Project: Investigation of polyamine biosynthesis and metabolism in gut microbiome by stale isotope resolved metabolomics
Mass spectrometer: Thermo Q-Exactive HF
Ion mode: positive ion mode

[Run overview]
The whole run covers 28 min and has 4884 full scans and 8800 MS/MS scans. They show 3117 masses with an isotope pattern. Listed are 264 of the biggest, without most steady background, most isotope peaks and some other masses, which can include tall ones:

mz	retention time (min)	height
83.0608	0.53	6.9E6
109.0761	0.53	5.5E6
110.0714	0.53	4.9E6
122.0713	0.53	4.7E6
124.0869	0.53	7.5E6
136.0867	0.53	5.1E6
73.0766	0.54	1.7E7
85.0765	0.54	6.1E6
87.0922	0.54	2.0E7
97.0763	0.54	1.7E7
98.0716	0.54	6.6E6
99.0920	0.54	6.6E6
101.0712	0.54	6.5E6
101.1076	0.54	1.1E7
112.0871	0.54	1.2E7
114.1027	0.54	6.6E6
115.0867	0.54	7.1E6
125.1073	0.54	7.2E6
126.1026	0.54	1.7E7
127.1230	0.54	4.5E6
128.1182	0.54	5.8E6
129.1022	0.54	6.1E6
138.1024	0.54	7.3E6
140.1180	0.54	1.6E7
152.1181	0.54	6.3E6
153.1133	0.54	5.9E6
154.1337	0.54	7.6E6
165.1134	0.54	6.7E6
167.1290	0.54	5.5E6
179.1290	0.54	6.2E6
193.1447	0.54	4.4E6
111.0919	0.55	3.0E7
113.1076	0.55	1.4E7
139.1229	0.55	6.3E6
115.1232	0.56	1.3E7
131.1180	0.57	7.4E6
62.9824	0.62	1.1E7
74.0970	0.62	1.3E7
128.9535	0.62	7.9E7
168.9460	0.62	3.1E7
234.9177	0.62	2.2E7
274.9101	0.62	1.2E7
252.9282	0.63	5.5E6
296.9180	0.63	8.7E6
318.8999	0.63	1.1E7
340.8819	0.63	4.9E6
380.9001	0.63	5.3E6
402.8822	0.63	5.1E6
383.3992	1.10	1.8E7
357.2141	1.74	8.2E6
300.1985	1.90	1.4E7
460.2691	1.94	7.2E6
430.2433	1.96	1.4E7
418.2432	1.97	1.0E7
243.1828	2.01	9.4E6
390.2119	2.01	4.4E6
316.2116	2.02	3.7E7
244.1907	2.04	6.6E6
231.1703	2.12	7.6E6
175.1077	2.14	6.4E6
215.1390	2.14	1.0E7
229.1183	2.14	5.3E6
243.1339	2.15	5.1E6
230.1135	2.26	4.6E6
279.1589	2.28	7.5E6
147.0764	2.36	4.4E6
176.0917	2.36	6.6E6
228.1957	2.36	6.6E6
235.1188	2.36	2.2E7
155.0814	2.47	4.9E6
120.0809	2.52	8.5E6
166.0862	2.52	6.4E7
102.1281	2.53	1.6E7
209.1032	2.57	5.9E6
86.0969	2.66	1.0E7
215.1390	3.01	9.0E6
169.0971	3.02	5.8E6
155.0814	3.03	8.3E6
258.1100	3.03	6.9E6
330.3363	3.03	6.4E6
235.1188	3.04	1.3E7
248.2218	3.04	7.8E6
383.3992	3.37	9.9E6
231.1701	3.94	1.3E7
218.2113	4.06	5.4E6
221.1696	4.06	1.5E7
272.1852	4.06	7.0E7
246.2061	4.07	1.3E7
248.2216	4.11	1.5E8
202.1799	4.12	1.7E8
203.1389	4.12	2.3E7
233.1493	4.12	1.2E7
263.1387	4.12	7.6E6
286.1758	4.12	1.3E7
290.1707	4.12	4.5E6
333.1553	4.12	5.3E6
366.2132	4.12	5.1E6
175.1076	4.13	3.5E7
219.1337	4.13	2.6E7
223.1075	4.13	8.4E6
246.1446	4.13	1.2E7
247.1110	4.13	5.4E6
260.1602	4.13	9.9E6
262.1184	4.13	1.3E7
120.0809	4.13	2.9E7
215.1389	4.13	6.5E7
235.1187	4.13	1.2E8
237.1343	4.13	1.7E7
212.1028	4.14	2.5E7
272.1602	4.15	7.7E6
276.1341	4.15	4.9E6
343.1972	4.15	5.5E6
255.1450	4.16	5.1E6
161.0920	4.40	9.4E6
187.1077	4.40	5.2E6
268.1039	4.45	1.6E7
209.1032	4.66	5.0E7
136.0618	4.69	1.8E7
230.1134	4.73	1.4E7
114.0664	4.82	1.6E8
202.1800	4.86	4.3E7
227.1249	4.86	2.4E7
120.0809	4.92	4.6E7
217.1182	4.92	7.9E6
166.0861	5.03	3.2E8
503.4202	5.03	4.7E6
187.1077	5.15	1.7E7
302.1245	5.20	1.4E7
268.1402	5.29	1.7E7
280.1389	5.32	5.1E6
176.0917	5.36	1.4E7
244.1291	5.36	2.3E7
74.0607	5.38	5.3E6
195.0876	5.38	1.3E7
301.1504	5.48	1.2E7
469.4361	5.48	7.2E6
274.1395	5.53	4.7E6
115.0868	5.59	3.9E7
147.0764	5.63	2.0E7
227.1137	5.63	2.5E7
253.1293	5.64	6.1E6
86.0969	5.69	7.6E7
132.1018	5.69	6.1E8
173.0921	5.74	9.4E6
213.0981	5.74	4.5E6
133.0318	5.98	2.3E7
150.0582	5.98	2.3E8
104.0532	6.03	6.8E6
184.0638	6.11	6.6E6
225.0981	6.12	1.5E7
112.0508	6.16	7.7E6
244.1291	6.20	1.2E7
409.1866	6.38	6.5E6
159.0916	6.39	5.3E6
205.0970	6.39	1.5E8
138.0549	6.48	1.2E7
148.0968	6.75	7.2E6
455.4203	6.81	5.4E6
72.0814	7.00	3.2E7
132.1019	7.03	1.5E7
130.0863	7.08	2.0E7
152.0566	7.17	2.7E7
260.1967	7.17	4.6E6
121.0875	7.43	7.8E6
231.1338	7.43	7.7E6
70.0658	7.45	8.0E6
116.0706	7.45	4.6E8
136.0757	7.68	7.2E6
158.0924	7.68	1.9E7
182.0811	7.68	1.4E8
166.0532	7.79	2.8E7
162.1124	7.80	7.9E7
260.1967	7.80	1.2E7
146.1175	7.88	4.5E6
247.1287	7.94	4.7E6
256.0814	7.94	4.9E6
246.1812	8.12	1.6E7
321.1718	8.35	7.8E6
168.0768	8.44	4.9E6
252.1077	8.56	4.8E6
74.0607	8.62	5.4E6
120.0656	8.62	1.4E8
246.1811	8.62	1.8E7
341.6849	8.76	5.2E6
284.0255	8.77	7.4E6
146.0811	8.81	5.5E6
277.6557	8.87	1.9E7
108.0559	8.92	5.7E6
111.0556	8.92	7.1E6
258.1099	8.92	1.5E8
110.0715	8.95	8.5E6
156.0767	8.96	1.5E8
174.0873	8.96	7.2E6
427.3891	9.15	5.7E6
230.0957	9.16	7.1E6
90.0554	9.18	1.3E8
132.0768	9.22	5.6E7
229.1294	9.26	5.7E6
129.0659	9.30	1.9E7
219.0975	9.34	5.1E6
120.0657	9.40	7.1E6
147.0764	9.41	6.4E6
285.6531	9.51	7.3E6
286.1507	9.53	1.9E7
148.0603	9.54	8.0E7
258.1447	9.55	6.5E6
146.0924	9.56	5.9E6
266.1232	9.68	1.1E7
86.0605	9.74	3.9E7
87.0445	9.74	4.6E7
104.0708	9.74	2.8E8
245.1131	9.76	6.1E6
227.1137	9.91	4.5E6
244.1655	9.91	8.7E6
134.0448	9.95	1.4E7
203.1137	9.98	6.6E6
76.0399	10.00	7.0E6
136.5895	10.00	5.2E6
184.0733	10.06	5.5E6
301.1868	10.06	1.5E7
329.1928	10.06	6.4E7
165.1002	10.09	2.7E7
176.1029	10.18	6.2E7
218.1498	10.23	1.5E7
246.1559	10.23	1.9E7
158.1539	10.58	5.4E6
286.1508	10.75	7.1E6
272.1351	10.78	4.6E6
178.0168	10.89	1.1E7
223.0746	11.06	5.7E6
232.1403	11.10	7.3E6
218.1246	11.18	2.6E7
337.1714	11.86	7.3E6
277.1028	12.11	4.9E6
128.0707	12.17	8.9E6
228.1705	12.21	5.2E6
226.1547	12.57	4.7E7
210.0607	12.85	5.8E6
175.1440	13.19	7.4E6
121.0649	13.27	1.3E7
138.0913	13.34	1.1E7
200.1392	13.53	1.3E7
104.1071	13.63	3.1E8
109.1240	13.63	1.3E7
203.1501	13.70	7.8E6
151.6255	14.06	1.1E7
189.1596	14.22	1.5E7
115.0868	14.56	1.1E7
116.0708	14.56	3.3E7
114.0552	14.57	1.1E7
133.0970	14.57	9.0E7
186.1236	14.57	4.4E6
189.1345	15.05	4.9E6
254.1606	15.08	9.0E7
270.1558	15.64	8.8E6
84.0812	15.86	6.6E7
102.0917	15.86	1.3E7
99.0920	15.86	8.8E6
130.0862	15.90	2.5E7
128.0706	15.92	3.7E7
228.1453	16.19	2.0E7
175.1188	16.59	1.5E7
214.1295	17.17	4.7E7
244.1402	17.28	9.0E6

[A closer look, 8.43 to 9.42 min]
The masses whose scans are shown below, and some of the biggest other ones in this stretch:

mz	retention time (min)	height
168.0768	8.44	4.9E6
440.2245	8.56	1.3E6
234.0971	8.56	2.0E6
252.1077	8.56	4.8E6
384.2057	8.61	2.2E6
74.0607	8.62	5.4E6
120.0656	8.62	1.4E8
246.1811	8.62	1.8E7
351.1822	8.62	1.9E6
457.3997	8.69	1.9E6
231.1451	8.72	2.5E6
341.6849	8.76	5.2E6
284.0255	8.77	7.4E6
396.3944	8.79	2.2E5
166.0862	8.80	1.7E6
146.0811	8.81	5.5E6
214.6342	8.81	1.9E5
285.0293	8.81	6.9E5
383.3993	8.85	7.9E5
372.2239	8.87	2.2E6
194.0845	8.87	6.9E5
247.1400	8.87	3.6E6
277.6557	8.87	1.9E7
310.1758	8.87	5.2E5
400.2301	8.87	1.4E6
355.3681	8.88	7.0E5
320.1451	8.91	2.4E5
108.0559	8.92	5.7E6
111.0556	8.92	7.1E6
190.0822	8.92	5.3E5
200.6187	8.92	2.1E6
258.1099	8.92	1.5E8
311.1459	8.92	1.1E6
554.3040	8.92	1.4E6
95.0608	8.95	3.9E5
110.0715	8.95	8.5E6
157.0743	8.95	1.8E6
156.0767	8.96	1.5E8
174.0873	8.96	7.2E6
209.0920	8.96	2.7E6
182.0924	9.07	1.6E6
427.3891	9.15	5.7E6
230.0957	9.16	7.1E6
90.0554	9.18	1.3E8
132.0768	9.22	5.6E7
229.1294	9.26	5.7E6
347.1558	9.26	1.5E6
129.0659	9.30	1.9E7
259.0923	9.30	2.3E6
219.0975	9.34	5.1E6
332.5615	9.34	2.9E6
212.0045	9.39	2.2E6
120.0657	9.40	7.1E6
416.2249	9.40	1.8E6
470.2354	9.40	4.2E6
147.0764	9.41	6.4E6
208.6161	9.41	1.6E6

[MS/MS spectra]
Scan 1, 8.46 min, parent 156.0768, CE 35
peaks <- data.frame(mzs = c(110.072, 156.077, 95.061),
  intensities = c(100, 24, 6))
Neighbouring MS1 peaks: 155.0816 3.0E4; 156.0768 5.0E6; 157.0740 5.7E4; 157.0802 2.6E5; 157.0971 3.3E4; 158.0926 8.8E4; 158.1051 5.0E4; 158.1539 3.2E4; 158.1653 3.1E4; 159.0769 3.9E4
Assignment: Best structure, with high confidence: histidine, NC(Cc1c[nH]cn1)C(=O)O (C6H9N3O2, [M+H]+). Likely class: Carboxylic acids and derivatives.
Chance of each structure for C6H9N3O2 [M+H]+:
histidine, NC(Cc1c[nH]cn1)C(=O)O 91%
other 9%
Peak assignments:
95.061: C5H7N2+ (CH3NO2 lost)
110.072: C5H8N3+ histidine immonium
156.077: C6H10N3O2+ (precursor)

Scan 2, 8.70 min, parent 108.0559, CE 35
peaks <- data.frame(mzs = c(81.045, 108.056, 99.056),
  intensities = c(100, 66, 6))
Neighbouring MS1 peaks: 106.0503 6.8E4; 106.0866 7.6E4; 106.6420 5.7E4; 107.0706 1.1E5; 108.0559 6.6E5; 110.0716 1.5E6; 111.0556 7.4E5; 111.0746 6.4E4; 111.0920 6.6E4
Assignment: Likely formula C5H5N3 ([M+H]+, ion C5H6N3+). A better scan would help confirm this.
Chance of each structure for C5H5N3 [M+H]+:
2-(1H-imidazol-5-yl)acetonitrile, N#CCc1cnc[nH]1 11%
2-(1H-pyrazol-5-yl)acetonitrile, N#CCc1ccn[nH]1 4%
other 85%
Peak assignments:
81.045: C4H5N2+ (HCN lost)
108.056: C5H6N3+ (precursor)

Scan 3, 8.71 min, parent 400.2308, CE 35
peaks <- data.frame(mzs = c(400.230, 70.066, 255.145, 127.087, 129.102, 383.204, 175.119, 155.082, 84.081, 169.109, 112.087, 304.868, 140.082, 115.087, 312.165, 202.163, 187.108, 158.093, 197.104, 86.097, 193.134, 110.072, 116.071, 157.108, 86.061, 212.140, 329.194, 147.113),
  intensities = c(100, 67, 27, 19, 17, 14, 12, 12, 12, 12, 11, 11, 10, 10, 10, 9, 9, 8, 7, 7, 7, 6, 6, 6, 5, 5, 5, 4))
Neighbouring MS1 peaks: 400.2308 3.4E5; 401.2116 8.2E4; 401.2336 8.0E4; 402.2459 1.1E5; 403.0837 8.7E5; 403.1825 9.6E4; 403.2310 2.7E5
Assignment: Likely formula C16H29N7O5 ([M+H]+, ion C16H30N7O5+). Likely class: Polypeptides.
Peak assignments:
70.066: C4H8N+
84.081: C5H10N+
86.061: C4H8NO+
86.097: C5H12N+
110.072: C5H8N3+
112.087: C5H10N3+
115.087: C5H11N2O+
116.071: C5H10NO2+
127.087: C6H11N2O+
129.102: C6H13N2O+
140.082: C6H10N3O+
147.113: C6H15N2O2+
155.082: C7H11N2O2+
157.108: C6H13N4O+
158.093: C6H12N3O2+
169.109: C7H13N4O+
175.119: C6H15N4O2+
187.108: C8H15N2O3+
193.134: C11H17N2O+
197.104: C8H13N4O2+
212.140: C10H18N3O2+ (C6H12N4O3 lost)
255.145: C11H19N4O3+ (C5H11N3O2 lost)
329.194: C13H25N6O4+ (C3H5NO lost)
383.204: C16H27N6O5+ (NH3 lost)
400.230: C16H30N7O5+ (precursor)

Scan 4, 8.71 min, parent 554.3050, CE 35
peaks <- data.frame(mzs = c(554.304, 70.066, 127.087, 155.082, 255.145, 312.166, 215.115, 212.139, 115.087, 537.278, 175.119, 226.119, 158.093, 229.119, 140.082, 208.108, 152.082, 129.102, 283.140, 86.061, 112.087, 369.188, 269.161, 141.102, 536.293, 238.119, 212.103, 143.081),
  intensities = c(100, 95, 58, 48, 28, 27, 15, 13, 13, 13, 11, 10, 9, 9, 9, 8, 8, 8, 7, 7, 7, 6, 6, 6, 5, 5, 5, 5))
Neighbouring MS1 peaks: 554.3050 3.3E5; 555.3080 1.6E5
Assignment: Tentatively CC(NC(=O)C1CCCN1C(=O)CN)C(=O)NCC(=O)N1CCCC1C(=O)NC(CCCN=C(N)N)C(=O)O or a related isomer (C23H39N9O7, [M+H]+). Likely class: Polypeptides.
Chance of each structure for C23H39N9O7 [M+H]+:
CC(NC(=O)C1CCCN1C(=O)CN)C(=O)NCC(=O)N1CCCC1C(=O)NC(CCCN=C(N)N)C(=O)O 15%
other 85%
Peak assignments:
70.066: C4H8N+
86.061: C4H8NO+
112.087: C5H10N3+
115.087: C5H11N2O+
127.087: C6H11N2O+
129.102: C6H13N2O+
140.082: C6H10N3O+
141.102: C7H13N2O+
143.081: C6H11N2O2+
152.082: C7H10N3O+
155.082: C7H11N2O2+
158.093: C6H12N3O2+
175.119: C6H15N4O2+
208.108: C10H14N3O2+
212.103: C9H14N3O3+
212.139: C10H18N3O2+
215.115: C8H15N4O3+
226.119: C10H16N3O3+
229.119: C10H17N2O4+
238.119: C11H16N3O3+
283.140: C12H19N4O4+
537.278: C23H37N8O7+ (NH3 lost)
554.304: C23H40N9O7+ (precursor)

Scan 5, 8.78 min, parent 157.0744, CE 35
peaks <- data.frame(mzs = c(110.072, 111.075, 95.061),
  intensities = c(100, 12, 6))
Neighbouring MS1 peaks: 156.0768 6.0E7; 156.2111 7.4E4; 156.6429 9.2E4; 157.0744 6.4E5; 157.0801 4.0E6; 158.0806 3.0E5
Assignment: By mass alone: 110.072 C5H8N3+, 95.061 C5H7N2+. The spectrum may be mixed.

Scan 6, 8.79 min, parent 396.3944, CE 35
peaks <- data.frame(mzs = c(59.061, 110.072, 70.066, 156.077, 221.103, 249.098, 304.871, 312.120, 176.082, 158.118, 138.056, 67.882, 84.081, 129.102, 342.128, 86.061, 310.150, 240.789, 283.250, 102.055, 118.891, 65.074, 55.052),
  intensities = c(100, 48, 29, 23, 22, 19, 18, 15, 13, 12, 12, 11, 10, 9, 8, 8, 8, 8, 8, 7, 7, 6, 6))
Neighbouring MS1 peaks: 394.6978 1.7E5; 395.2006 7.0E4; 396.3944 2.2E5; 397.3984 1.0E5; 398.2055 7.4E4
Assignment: By mass alone: 158.118 C8H16NO2+, 156.077 C6H10N3O2+, 138.056 C7H8NO2+, 129.102 C6H13N2O+, 110.072 C5H8N3+, 102.055 C4H8NO2+, 86.061 C4H8NO+, 84.081 C5H10N+.

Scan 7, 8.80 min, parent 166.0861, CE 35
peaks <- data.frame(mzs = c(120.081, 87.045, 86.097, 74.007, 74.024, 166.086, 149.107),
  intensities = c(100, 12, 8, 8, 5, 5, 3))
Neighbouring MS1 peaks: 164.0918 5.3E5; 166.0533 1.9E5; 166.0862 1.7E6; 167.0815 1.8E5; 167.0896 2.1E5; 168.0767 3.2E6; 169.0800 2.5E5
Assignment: [M+H]+ of C9H11NO2; best candidate, uncertain: Phenylalanine, NC(Cc1ccccc1)C(=O)O.
Chance of each structure for C9H11NO2 [M+H]+:
Phenylalanine, NC(Cc1ccccc1)C(=O)O 70%
other 30%
Peak assignments:
74.024: C2H4NO2+ (C7H8 lost)
87.045: C4H7O2+ (C5H5N lost)
120.081: C8H10N+ (CH2O2 lost)
166.086: C9H12NO2+ (precursor)

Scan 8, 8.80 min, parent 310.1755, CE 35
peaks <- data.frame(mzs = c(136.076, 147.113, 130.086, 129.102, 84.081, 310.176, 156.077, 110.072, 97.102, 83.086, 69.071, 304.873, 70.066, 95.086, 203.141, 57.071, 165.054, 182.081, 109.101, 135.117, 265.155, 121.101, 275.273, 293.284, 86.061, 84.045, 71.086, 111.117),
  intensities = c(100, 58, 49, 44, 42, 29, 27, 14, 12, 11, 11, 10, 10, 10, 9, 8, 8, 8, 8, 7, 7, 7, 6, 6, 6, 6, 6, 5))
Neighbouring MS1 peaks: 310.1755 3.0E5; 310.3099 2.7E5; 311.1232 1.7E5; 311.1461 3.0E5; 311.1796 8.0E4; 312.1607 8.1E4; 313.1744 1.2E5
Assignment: Likely formula C15H23N3O4 ([M+H]+, ion C15H24N3O4+). Likely class: Carboxylic acids and derivatives.
Chance of each structure for C15H23N3O4 [M+H]+:
tyrosyllysine, NCCCCC(NC(=O)C(N)Cc1ccc(O)cc1)C(=O)O 38%
H-Lys-Tyr-OH, NCCCCC(N)C(=O)NC(Cc1ccc(O)cc1)C(=O)O 7%
other 55%
Peak assignments:
57.071: C4H9+
69.071: C5H9+
70.066: C4H8N+
71.086: C5H11+
83.086: C6H11+
84.045: C4H6NO+
84.081: C5H10N+
86.061: C4H8NO+
95.086: C7H11+
97.102: C7H13+
109.101: C8H13+
110.072: C5H8N3+
111.117: C8H15+ (C7H9N3O4 lost)
121.101: C9H13+ (C6H11N3O4 lost)
129.102: C6H13N2O+ (C9H11NO3 lost)
130.086: C6H12NO2+ (C9H12N2O2 lost)
135.117: C10H15+ (C5H9N3O4 lost)
136.076: C8H10NO+ (C7H14N2O3 lost)
147.113: C6H15N2O2+ (C9H9NO2 lost)
156.077: C6H10N3O2+ (C9H14O2 lost)
165.054: C9H9O3+ (C6H15N3O lost)
182.081: C9H12NO3+ (C6H12N2O lost)
265.155: C14H21N2O3+ (CH3NO lost)
310.176: C15H24N3O4+ (precursor)

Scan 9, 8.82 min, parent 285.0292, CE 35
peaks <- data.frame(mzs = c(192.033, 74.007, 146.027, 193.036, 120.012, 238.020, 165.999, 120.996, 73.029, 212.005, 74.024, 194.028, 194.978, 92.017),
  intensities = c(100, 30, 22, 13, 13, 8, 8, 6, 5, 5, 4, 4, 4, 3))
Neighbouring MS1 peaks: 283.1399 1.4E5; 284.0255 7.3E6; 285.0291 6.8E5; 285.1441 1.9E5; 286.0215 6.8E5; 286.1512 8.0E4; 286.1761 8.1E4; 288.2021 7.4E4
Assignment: Likely formula C8H13NO6S2 ([M+H]+, ion C8H14NO6S2+). Likely class: Carboxylic acids and derivatives. What was isolated is the M+1 isotope of that ion.

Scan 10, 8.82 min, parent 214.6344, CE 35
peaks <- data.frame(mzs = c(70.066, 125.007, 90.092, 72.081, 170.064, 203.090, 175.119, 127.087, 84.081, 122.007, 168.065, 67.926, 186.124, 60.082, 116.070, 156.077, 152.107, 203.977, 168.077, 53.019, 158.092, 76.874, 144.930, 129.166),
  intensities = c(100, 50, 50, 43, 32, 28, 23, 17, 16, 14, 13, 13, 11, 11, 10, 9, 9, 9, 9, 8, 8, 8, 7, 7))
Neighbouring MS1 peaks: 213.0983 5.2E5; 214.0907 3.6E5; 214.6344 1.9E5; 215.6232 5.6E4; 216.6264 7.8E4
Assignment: Unassigned. The spectrum may be mixed.

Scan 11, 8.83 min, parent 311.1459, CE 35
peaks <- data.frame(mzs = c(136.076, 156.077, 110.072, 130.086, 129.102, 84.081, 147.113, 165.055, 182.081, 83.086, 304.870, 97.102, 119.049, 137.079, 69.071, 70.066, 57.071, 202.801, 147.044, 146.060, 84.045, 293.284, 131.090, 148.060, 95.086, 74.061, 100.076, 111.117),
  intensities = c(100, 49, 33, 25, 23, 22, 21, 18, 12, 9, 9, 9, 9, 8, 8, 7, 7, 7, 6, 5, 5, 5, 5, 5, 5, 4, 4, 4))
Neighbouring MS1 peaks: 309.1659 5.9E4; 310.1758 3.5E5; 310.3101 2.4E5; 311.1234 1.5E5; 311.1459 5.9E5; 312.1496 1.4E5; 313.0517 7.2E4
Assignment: This mass peaks at the same time as that of scan 1, and together they fit one molecule, C6H9N3O2, as [M+H]+ there and [2M+H]+ here. [2M+H]+ of C6H9N3O2, probably histidine, NC(Cc1c[nH]cn1)C(=O)O. Another ion of the same compound would help confirm this.
Peak assignments:
57.071: C4H9+
69.071: C5H9+
70.066: C4H8N+
74.061: C3H8NO+
83.086: C6H11+
84.045: C4H6NO+
84.081: C5H10N+
95.086: C7H11+
97.102: C7H13+
100.076: C5H10NO+
110.072: C5H8N3+ histidine immonium
111.117: C8H15+
119.049: C8H7O+ (C4H12N6O3 lost)
129.102: C6H13N2O+ (C6H6N4O3 lost)
130.086: C6H12NO2+ (C6H7N5O2 lost)
136.076: C8H10NO+ (C4H9N5O3 lost)
146.060: C9H8NO+ (C3H11N5O3 lost)
147.113: C6H15N2O2+ (C6H4N4O2 lost)
148.060: C5H10NO4+ (C7H9N5 lost)
156.077: C6H10N3O2+ (C6H9N3O2 lost)
182.081: C9H12NO3+ (C3H7N5O lost)

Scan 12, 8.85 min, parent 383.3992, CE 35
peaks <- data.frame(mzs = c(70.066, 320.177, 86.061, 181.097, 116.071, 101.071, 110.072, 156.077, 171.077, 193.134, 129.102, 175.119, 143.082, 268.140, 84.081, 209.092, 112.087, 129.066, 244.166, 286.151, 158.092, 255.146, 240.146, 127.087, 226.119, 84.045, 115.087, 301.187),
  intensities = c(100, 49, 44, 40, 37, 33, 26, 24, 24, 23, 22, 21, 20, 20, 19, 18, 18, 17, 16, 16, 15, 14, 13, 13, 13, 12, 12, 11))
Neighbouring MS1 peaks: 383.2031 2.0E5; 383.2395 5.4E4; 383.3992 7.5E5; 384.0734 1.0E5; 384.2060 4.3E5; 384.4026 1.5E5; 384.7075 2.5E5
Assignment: Ion formula probably C24H51N2O+. Another ion of the same compound would help confirm this.

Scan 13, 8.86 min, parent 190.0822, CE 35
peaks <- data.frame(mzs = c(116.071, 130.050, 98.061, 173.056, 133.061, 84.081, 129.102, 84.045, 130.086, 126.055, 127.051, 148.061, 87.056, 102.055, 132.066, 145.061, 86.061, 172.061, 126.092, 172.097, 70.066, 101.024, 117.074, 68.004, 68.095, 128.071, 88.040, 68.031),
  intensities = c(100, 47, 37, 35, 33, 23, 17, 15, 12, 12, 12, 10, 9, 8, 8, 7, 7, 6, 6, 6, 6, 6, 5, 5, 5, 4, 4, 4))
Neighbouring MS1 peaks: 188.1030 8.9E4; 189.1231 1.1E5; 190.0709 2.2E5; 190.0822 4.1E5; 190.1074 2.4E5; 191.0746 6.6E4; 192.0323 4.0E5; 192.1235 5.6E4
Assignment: Likely formula C6H11N3O4 ([M+H]+, ion C6H12N3O4+).
Chance of each structure for C6H11N3O4 [M+H]+:
Glycyl-asparagine, NCC(=O)NC(CC(N)=O)C(=O)O 40%
2-Guanidinopentanedioic acid, NC(N)=NC(CCC(=O)O)C(=O)O 3%
other 57%
Peak assignments:
70.066: C4H8N+ (C2H4N2O4 lost)
84.045: C4H6NO+ (C2H6N2O3 lost)
84.081: C5H10N+ (CH2N2O4 lost)
86.061: C4H8NO+ (C2H4N2O3 lost)
87.056: C3H7N2O+ (C3H5NO3 lost)
88.040: C3H6NO2+ (C3H6N2O2 lost)
98.061: C5H8NO+ (CH4N2O3 lost)
101.024: C4H5O3+ (C2H7N3O lost)
102.055: C4H8NO2+ (C2H4N2O2 lost)
116.071: C5H10NO2+ (CH2N2O2 lost)
127.051: C5H7N2O2+ (CH5NO2 lost)
130.050: C5H8NO3+ (CH4N2O lost)
132.066: C5H10NO3+ (CH2N2O lost)
133.061: C4H9N2O3+ (C2H3NO lost)
145.061: C5H9N2O3+ (CH3NO lost)
148.061: C5H10NO4+ (CH2N2 lost)
173.056: C6H9N2O4+ (NH3 lost)

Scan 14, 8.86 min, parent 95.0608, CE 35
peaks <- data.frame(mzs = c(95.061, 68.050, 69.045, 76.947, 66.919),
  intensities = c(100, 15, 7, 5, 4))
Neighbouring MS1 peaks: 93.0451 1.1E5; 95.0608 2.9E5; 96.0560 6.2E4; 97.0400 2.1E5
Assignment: Ion formula probably C5H7N2+.
Chance of each structure for C5H6N2 [M+H]+:
2-methylpyrazine, Cc1cnccn1 38%
1-Vinylimidazole, C=Cn1ccnc1 10%
other 52%
Peak assignments:
68.050: C4H6N+ (HCN lost)
69.045: C3H5N2+ (C2H2 lost)
95.061: C5H7N2+ (precursor)

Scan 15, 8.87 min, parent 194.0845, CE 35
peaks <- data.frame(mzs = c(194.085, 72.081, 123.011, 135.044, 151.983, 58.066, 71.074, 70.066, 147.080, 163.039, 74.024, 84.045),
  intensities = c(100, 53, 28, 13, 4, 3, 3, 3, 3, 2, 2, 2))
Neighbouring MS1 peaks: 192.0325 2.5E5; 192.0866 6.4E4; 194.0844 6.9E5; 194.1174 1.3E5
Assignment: Ion formula probably C7H16NO3S+.
Peak assignments:
58.066: C3H8N+ (C4H8O3S lost)
70.066: C4H8N+ (C3H8O3S lost)
72.081: C4H10N+ (C3H6O3S lost)
123.011: C3H7O3S+ (C4H9N lost)
194.085: C7H16NO3S+ (precursor)

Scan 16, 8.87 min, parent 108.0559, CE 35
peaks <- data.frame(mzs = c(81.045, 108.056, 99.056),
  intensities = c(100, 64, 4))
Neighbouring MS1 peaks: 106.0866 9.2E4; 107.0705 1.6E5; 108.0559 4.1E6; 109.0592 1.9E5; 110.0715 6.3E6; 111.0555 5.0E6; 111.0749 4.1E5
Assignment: Likely formula C5H5N3 ([M+H]+, ion C5H6N3+).
Chance of each structure for C5H5N3 [M+H]+:
2-(1H-imidazol-5-yl)acetonitrile, N#CCc1cnc[nH]1 12%
2-(1H-pyrazol-5-yl)acetonitrile, N#CCc1ccn[nH]1 5%
other 83%
Peak assignments:
81.045: C4H5N2+ (HCN lost)
108.056: C5H6N3+ (precursor)

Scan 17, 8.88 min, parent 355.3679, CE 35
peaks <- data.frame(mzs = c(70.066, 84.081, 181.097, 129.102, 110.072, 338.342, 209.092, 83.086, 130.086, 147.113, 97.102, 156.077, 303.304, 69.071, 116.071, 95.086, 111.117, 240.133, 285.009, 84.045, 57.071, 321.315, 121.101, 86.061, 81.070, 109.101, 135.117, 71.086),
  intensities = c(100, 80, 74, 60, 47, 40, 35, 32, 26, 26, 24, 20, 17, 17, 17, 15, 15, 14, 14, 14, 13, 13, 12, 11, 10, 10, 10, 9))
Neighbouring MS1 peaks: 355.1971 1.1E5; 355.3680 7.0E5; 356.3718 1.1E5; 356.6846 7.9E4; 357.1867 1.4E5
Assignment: Likely formula C22H43NO ([M+NH4]+, ion C22H47N2O+). A better scan would help confirm this.
Peak assignments:
57.071: C4H9+
69.071: C5H9+
70.066: C4H8N+
71.086: C5H11+
81.070: C6H9+
83.086: C6H11+
84.045: C4H6NO+
84.081: C5H10N+
86.061: C4H8NO+
95.086: C7H11+
97.102: C7H13+
109.101: C8H13+
111.117: C8H15+
121.101: C9H13+
129.102: C6H13N2O+
135.117: C10H15+
338.342: C22H44NO+ (NH3 lost)

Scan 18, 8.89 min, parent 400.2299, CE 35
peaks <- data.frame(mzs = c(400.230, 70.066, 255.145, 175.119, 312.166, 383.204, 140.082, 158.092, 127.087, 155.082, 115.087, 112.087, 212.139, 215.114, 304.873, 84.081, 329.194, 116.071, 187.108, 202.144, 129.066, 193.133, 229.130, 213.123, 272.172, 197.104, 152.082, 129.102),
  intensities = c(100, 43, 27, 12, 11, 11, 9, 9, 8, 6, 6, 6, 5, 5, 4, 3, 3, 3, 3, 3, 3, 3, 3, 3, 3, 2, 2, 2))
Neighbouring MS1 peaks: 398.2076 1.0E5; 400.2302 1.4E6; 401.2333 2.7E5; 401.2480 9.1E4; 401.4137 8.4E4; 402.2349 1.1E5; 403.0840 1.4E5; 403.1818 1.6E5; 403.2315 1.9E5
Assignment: Likely formula C16H29N7O5 ([M+H]+, ion C16H30N7O5+). Likely class: Polypeptides.
Peak assignments:
70.066: C4H8N+
84.081: C5H10N+
112.087: C5H10N3+
115.087: C5H11N2O+
116.071: C5H10NO2+
127.087: C6H11N2O+
129.066: C5H9N2O2+
129.102: C6H13N2O+
140.082: C6H10N3O+
152.082: C7H10N3O+
155.082: C7H11N2O2+
158.092: C6H12N3O2+
175.119: C6H15N4O2+
187.108: C8H15N2O3+
193.133: C11H17N2O+
197.104: C8H13N4O2+
202.144: C10H20NO3+ (C6H10N6O2 lost)
212.139: C10H18N3O2+ (C6H12N4O3 lost)
213.123: C10H17N2O3+ (C6H13N5O2 lost)
215.114: C8H15N4O3+ (C8H15N3O2 lost)
229.130: C9H17N4O3+ (C7H13N3O2 lost)
255.145: C11H19N4O3+ (C5H11N3O2 lost)
272.172: C11H22N5O3+ (C5H8N2O2 lost)
329.194: C13H25N6O4+ (C3H5NO lost)
383.204: C16H27N6O5+ (NH3 lost)
400.230: C16H30N7O5+ (precursor)

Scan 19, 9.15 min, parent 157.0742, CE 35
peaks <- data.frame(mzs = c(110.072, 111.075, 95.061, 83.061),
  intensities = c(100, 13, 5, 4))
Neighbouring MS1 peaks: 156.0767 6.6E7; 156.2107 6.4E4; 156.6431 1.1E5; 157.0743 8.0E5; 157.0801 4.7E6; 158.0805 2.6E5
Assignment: By mass alone: 110.072 C5H8N3+, 95.061 C5H7N2+. The spectrum may be mixed.

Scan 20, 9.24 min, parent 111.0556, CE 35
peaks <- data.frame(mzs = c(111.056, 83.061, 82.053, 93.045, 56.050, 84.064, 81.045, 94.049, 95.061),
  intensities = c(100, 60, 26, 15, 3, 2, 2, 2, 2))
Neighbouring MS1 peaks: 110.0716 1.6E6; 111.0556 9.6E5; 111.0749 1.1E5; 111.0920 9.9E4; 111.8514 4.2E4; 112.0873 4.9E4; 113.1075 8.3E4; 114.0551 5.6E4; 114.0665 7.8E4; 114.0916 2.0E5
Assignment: [M+H]+ of C5H6N2O, probably Imidazole-4-acetaldehyde, O=CCc1c[nH]cn1. Likely class: Azoles.
Chance of each structure for C5H6N2O [M+H]+:
Imidazole-4-acetaldehyde, O=CCc1c[nH]cn1 80%
other 20%
Peak assignments:
56.050: C3H6N+ (C2HNO lost)
83.061: C4H7N2+ (CO lost)
93.045: C5H5N2+ (H2O lost)
111.056: C5H7N2O+ (precursor)

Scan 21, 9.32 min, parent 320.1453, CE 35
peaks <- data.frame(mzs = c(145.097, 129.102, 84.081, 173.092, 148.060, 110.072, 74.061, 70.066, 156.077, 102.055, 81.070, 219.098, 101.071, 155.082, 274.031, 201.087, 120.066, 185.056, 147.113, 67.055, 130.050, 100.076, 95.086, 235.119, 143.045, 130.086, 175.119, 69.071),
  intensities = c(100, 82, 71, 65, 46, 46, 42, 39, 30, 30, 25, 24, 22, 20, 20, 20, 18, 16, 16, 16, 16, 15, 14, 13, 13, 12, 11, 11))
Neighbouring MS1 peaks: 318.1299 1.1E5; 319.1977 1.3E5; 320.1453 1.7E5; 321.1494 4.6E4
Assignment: Ion formula probably C12H22N3O7+.
Chance of each structure for C12H21N3O7 [M+H]+:
Thr-Ala-Glu, CC(NC(=O)C(N)C(C)O)C(=O)NC(CCC(=O)O)C(=O)O 15%
NCCCCC(NC(=O)NC(CCC(=O)O)C(=O)O)C(=O)O 5%
Ala-Thr-Glu, CC(N)C(=O)NC(C(=O)NC(CCC(=O)O)C(=O)O)C(C)O 5%
Glu-Ala-Thr, CC(NC(=O)C(N)CCC(=O)O)C(=O)NC(C(=O)O)C(C)O 4%
other 71%
Peak assignments:
67.055: C5H7+
69.071: C5H9+
70.066: C4H8N+
74.061: C3H8NO+
81.070: C6H9+
84.081: C5H10N+
95.086: C7H11+
100.076: C5H10NO+
101.071: C4H9N2O+
102.055: C4H8NO2+
110.072: C5H8N3+
120.066: C4H10NO3+
129.102: C6H13N2O+ (C6H9NO6 lost)
130.050: C5H8NO3+ (C7H14N2O4 lost)
130.086: C6H12NO2+ (C6H10N2O5 lost)
143.045: C5H7N2O3+ (C7H15NO4 lost)
145.097: C6H13N2O2+ (C6H9NO5 lost)
147.113: C6H15N2O2+ (C6H7NO5 lost)
148.060: C5H10NO4+ (C7H12N2O3 lost)
155.082: C7H11N2O2+ (C5H11NO5 lost)
156.077: C6H10N3O2+ (C6H12O5 lost)
173.092: C7H13N2O3+ (C5H9NO4 lost)
185.056: C7H9N2O4+ (C5H13NO3 lost)
201.087: C8H13N2O4+ (C4H9NO3 lost)
219.098: C8H15N2O5+ (C4H7NO2 lost)

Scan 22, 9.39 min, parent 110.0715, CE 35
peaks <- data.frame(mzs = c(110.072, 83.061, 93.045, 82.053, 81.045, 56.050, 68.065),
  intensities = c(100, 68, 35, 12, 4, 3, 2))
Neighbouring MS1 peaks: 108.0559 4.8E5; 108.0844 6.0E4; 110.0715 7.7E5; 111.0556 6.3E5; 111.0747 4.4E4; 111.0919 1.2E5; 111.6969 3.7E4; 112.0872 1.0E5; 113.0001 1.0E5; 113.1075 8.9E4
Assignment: This mass peaks at the same time as that of scan 1, which has this ion among its fragments, so it may be a piece broken off in the ion source. Without that clue: Composition C5H8N3+; not identified further. Possibly formed in the source.
Peak assignments:
56.050: C3H6N+ (C2H2N2 lost)
81.045: C4H5N2+ (CH3N lost)
83.061: C4H7N2+ (HCN lost)
93.045: C5H5N2+ (NH3 lost)
110.072: C5H8N3+ (precursor)

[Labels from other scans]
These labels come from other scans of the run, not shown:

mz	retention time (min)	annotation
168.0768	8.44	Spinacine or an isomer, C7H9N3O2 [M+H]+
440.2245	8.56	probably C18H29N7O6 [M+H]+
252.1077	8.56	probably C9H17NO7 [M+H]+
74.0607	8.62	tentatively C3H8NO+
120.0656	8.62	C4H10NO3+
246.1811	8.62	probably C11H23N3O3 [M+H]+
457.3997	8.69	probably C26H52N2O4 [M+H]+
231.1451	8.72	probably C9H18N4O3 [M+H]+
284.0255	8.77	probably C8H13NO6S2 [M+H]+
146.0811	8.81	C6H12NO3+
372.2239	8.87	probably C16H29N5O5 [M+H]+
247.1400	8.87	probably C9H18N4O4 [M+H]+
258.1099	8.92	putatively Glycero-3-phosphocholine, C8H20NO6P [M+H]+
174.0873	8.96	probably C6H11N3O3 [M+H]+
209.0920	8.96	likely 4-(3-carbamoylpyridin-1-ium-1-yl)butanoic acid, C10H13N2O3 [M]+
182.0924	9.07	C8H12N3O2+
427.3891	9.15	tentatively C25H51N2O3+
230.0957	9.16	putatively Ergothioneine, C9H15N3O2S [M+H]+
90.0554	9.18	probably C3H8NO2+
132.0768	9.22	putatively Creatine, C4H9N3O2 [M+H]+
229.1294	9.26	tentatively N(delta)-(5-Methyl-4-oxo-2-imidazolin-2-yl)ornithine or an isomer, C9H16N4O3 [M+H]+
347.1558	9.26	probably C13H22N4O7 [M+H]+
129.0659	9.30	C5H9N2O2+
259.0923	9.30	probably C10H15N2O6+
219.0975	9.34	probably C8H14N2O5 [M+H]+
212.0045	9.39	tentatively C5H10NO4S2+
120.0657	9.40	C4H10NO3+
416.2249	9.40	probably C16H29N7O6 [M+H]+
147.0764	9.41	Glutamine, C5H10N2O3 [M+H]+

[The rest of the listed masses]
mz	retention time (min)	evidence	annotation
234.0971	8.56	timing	probably [M+H-H2O]+ of the molecule that gives 252.1077 (C9H17NO7)
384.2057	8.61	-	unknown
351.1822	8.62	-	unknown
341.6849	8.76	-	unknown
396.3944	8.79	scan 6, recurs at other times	unknown (perhaps background, or a peak's tail)
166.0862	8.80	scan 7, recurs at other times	tentatively Phenylalanine, C9H11NO2 [M+H]+ (perhaps background, or a peak's tail)
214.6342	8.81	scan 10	unknown
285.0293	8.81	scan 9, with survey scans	probably an isotope peak of 284.0255
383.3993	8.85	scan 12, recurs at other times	tentatively C24H51N2O+ (perhaps background, or a peak's tail)
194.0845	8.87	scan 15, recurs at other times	tentatively C7H16NO3S+ (perhaps background, or a peak's tail)
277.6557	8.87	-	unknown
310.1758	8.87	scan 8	probably C15H23N3O4 [M+H]+
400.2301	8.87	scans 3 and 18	probably C16H29N7O5 [M+H]+
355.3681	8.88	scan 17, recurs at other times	probably C22H43NO [M+NH4]+ (perhaps background, or a peak's tail)
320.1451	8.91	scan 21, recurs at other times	tentatively C12H22N3O7+ (perhaps background, or a peak's tail)
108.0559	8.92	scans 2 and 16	probably C5H5N3 [M+H]+
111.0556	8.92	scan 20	likely Imidazole-4-acetaldehyde, C5H6N2O [M+H]+
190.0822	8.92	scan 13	probably C6H11N3O4 [M+H]+
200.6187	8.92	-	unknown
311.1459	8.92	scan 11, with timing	probably [2M+H]+ of the molecule that gives 156.0767 (histidine)
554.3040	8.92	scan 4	tentatively CC(NC(=O)C1CCCN1C(=O)CN)C(=O)NCC(=O)N1CCCC1C(=O)NC(CCCN=C(N)N)C(=O)O or an isomer, C23H39N9O7 [M+H]+
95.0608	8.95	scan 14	tentatively C5H7N2+
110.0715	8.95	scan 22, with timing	C5H8N3+, probably an in-source fragment of the molecule that gives 156.0767 (histidine)
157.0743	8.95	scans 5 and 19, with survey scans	probably an isotope peak of 156.0767
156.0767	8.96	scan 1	histidine, C6H9N3O2 [M+H]+
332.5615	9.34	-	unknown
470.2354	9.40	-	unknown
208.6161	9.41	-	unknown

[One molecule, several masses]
- At 8.56 min, 2 masses probably come from one molecule, C9H17NO7: 252.1077 [M+H]+ and 234.0971 [M+H-H2O]+.
- At 8.96 min, 3 masses probably come from one molecule, histidine (C6H9N3O2): 156.0767 [M+H]+, 311.1459 [2M+H]+ and 110.0715 fragment.